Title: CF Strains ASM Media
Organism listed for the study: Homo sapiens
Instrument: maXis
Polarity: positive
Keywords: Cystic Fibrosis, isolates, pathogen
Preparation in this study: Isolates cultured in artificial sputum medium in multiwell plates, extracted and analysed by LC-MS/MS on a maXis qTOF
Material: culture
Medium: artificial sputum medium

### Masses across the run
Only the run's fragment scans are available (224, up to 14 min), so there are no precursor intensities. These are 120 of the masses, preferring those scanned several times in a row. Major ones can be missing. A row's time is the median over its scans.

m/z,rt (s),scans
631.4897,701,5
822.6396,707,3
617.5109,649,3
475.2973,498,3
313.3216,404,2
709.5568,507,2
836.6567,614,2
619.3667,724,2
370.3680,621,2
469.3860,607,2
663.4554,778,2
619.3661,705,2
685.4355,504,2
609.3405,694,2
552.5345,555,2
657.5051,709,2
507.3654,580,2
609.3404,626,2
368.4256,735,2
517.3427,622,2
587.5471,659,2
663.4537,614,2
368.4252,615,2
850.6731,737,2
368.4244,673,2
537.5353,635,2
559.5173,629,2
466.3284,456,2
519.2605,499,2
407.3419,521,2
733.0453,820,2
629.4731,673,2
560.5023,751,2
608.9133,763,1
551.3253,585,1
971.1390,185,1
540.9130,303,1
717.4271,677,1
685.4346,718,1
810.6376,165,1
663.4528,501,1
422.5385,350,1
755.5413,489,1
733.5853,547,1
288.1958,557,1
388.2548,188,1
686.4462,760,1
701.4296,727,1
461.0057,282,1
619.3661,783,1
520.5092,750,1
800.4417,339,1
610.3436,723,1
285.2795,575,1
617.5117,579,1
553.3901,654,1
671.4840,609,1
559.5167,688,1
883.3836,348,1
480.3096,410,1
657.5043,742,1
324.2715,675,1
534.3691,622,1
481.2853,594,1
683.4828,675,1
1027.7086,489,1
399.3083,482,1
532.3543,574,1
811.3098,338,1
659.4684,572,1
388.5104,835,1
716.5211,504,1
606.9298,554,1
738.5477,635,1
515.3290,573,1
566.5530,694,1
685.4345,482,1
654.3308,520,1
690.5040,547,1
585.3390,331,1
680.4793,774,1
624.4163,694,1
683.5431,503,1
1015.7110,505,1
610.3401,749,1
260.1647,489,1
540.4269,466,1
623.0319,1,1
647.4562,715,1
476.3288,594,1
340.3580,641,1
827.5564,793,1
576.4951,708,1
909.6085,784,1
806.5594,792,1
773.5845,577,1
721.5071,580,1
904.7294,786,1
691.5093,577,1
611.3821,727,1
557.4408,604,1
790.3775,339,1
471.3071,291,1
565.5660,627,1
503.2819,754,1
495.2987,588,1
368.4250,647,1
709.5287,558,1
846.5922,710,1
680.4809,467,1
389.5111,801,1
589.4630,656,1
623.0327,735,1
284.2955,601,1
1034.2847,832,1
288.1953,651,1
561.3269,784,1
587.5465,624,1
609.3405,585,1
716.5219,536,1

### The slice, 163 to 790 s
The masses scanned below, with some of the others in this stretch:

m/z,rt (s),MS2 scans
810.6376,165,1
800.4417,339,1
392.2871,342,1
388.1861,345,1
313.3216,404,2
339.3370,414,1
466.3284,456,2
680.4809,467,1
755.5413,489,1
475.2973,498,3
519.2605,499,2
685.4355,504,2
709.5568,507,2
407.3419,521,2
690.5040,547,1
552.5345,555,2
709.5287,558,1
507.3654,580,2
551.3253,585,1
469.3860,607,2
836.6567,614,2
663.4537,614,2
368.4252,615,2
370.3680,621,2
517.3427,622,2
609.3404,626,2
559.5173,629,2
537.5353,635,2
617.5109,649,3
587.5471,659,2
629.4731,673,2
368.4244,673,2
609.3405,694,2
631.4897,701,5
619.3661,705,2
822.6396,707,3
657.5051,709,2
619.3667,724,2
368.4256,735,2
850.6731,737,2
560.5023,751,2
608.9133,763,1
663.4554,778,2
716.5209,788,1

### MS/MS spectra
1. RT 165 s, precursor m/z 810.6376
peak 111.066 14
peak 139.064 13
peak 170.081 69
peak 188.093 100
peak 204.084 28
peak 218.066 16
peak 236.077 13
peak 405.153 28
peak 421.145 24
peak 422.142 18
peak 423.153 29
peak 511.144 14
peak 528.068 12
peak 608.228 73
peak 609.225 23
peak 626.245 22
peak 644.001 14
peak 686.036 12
Ion formula probably C47H89NO7P+.

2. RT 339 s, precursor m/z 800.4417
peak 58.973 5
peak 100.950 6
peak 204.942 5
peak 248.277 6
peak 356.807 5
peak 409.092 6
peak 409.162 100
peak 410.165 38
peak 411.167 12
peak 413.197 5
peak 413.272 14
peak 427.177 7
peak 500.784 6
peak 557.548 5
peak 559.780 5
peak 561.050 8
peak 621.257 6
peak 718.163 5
Ion formula probably C40H66NO15+.
Peaks: m/z 409.092 C22H17O8+; m/z 413.197 C24H29O6+; m/z 427.177 C24H27O7+

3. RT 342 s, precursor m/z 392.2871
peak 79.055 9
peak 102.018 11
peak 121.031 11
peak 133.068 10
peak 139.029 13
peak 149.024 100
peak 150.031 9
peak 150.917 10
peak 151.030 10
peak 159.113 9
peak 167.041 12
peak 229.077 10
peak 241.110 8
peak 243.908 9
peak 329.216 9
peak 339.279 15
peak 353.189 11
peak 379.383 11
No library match. Formula: undetermined. By mass alone: 102.018 C3H4NO3+, 79.055 C6H7+.

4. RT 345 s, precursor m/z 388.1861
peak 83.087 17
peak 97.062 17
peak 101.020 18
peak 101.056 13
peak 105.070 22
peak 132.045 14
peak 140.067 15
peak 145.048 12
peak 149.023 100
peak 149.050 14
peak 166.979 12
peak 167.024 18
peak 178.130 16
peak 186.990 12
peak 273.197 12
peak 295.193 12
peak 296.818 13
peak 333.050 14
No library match. Formula: undetermined. By mass alone: 105.070 C8H9+, 83.087 C6H11+.

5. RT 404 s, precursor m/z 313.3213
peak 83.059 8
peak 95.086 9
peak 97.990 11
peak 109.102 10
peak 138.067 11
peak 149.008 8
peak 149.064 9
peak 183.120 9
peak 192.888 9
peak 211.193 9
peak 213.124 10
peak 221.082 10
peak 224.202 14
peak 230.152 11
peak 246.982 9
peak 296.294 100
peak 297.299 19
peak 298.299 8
Likely formula C19H40N2O ([M+H]+, ion C19H41N2O+).
Peaks: m/z 83.059 C4H7N2+; m/z 95.086 C7H11+; m/z 109.102 C8H13+; m/z 296.294 C19H38NO+ (NH3 lost)
Ranked candidates for C19H40N2O [M+H]+: N-(3-aminopropyl)hexadecanamide, CCCCCCCCCCCCCCCC(=O)NCCCN, p=0.10; other, p=0.90

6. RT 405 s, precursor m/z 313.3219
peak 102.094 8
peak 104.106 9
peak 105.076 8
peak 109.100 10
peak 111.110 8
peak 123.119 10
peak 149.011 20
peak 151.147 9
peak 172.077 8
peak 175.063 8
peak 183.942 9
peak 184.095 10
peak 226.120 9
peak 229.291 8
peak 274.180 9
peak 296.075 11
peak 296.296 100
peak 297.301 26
Likely formula C19H40N2O ([M+H]+, ion C19H41N2O+).
Peaks: m/z 104.106 C5H14NO+; m/z 109.100 C8H13+; m/z 296.296 C19H38NO+ (NH3 lost)

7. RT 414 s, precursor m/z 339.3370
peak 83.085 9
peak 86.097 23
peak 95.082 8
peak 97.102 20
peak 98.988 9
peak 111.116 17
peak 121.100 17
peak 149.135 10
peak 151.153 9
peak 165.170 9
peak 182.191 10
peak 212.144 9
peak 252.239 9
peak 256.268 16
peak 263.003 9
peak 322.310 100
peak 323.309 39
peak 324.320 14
Probably FA 17:1 amide of putrescine, C21H42N2O, as [M+H]+.
Peaks: m/z 83.085 C6H11+; m/z 86.097 C5H12N+; m/z 97.102 C7H13+; m/z 111.116 C8H15+; m/z 121.100 C9H13+; m/z 182.191 C12H24N+; m/z 322.310 C21H40NO+ (NH3 lost)

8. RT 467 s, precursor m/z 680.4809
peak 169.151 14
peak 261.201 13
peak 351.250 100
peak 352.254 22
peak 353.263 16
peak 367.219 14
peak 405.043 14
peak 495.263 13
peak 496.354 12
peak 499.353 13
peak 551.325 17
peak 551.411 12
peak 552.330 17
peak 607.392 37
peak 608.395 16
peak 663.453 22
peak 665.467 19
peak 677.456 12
Ion formula probably C42H67NO4P+.

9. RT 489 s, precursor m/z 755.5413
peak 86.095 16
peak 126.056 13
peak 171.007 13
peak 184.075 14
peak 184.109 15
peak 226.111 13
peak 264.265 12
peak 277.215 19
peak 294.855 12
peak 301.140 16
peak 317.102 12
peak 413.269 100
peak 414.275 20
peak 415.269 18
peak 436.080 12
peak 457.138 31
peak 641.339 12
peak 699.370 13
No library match. Formula: undetermined. By mass alone: 126.056 C6H8NO2+, 86.095 C5H12N+.

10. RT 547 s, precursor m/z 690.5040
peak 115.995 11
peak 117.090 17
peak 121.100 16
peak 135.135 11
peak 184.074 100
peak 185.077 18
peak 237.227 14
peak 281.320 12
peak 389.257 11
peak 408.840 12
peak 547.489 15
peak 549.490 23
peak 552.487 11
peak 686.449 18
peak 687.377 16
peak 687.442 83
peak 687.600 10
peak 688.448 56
Ion formula probably C37H73NO8P+. Much of the strong signal is not assigned to this ion.

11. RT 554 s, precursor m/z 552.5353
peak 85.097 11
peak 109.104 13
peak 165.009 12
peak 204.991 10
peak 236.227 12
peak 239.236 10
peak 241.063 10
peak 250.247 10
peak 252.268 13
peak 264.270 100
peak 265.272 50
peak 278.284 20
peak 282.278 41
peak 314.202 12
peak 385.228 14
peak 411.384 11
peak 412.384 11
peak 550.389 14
ceramide; Cer 18:1;O2/17:0; C35H69NO3; [M+H]+. Double-bond positions are not determined.
Peaks: m/z 239.236 C16H31O+; m/z 252.268 C17H34N+; m/z 264.270 C18H34N+; m/z 278.284 C19H36N+; m/z 282.278 C18H36NO+; m/z 411.384 C26H51O3+

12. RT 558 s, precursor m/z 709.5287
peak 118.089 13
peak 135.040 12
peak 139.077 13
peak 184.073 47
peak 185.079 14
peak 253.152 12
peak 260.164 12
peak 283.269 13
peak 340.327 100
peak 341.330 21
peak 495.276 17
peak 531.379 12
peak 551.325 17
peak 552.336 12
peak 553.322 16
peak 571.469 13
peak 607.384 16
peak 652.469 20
Ion formula probably C40H74N2O6P+.

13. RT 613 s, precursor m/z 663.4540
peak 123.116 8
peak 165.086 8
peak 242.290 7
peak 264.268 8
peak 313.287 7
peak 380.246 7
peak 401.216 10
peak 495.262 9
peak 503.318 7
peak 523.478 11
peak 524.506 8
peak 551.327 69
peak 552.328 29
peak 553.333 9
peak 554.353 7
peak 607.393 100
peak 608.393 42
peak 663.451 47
Likely formula C42H63O4P ([M+H]+, ion C42H64O4P+). Likely class: Organic phosphoric acids and derivatives.
Peaks: m/z 123.116 C9H15+; m/z 313.287 C23H37+; m/z 495.262 C30H40O4P+; m/z 551.327 C34H48O4P+; m/z 607.393 C38H56O4P+ (C4H8 lost); m/z 663.451 C42H64O4P+ (precursor)
Ranked candidates for C42H63O4P [M+H]+: Tris(2,4-di-tert-butylphenyl)phosphate, CC(C)(C)c1ccc(OP(=O)(Oc2ccc(C(C)(C)C)cc2C(C)(C)C)Oc2ccc(C(C)(C)C)cc2C(C)(C)C)c(C(C)(C)C)c1, p=0.41; other, p=0.59

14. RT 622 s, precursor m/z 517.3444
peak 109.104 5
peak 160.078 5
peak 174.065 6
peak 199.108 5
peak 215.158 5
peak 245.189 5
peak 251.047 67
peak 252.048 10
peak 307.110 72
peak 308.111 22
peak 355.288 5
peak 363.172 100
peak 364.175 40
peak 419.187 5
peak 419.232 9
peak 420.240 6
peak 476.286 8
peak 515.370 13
Likely formula C31H49O4P ([M+H]+, ion C31H50O4P+).
Peaks: m/z 199.108 C7H20O4P+; m/z 245.189 C17H25O+; m/z 307.110 C16H20O4P+; m/z 363.172 C20H28O4P+; m/z 419.232 C24H36O4P+ (C7H14 lost)
Ranked candidates for C31H49O4P [M+H]+: CC(C)OP(=O)(Oc1ccc(C(C)(C)C)cc1C(C)(C)C)Oc1ccc(C(C)(C)C)cc1C(C)(C)C (in silico), p=0.14; CCCOP(=O)(Oc1ccc(C(C)(C)C)cc1C(C)(C)C)Oc1ccc(C(C)(C)C)cc1C(C)(C)C (in silico), p=0.06; other, p=0.80

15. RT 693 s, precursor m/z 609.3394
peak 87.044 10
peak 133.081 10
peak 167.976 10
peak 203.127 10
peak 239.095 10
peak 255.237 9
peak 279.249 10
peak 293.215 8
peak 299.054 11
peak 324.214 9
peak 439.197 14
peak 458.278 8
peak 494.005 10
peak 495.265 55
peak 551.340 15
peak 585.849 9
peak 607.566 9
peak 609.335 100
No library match. Formula: undetermined. By mass alone: 87.044 C4H7O2+.

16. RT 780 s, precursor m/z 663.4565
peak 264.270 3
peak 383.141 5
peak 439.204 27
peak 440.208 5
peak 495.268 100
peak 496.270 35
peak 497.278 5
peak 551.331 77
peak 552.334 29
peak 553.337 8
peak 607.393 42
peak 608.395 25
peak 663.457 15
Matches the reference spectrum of Tris(2,4-di-tert-butylphenyl)phosphate. Formula C42H63O4P, ion [M+H]+, structure CC(C)(C)c1ccc(OP(=O)(Oc2ccc(C(C)(C)C)cc2C(C)(C)C)Oc2ccc(C(C)(C)C)cc2C(C)(C)C)c(C(C)(C)C)c1. A positional isomer or stereoisomer could give the same spectrum.
Peaks: m/z 383.141 C22H24O4P+; m/z 439.204 C26H32O4P+; m/z 495.268 C30H40O4P+; m/z 497.278 C30H42O4P+; m/z 551.331 C34H48O4P+; m/z 607.393 C38H56O4P+ (C4H8 lost); m/z 663.457 C42H64O4P+ (precursor)

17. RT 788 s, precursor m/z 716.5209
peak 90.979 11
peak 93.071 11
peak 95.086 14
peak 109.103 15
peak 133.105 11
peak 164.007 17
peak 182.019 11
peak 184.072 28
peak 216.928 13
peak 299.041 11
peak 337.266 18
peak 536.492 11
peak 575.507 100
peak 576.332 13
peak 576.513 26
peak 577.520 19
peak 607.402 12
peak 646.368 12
Composition C39H75NO8P+; not identified further.
Peaks: m/z 93.071 C7H9+; m/z 95.086 C7H11+; m/z 184.072 C5H15NO4P+; m/z 575.507 C37H67O4+; m/z 577.520 C37H69O4+

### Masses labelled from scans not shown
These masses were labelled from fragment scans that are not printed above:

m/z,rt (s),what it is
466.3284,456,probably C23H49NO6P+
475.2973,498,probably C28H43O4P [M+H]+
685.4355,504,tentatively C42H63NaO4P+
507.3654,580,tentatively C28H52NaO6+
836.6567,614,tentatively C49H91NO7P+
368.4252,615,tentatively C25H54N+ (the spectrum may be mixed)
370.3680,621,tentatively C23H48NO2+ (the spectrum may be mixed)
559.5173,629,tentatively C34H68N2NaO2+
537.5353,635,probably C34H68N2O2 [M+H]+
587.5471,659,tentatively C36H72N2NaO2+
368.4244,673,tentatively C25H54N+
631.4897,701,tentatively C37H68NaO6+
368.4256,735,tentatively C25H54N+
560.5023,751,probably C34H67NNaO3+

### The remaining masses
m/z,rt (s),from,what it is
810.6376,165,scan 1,tentatively C47H89NO7P+
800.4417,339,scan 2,tentatively C40H66NO15+
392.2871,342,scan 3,no label
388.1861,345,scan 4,no label
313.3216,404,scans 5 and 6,probably C19H40N2O [M+H]+
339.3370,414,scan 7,"likely FA 17:1 amide of putrescine, C21H42N2O [M+H]+"
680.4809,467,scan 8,tentatively C42H67NO4P+
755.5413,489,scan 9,no label
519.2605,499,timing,probably [M+2Na-H]+ of the molecule that gives 475.2973 (C28H43O4P)
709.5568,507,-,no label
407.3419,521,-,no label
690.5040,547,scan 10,tentatively C37H73NO8P+ (the spectrum may be mixed)
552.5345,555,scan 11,"Cer 18:1;O2/17:0, C35H69NO3 [M+H]+"
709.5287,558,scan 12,tentatively C40H74N2O6P+
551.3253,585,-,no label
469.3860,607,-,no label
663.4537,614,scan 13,probably C42H63O4P [M+H]+
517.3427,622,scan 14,probably C31H49O4P [M+H]+
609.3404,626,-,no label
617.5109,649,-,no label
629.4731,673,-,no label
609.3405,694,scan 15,no label
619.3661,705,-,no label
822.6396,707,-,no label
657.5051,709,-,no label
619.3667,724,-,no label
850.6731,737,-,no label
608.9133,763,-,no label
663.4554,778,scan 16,"putatively Tris(2,4-di-tert-butylphenyl)phosphate, C42H63O4P [M+H]+, usually a lab contaminant"
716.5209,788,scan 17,C39H75NO8P+

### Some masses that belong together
- At 498 s, 2 masses probably come from one molecule, C28H43O4P: 475.2973 [M+H]+ and 519.2605 [M+2Na-H]+.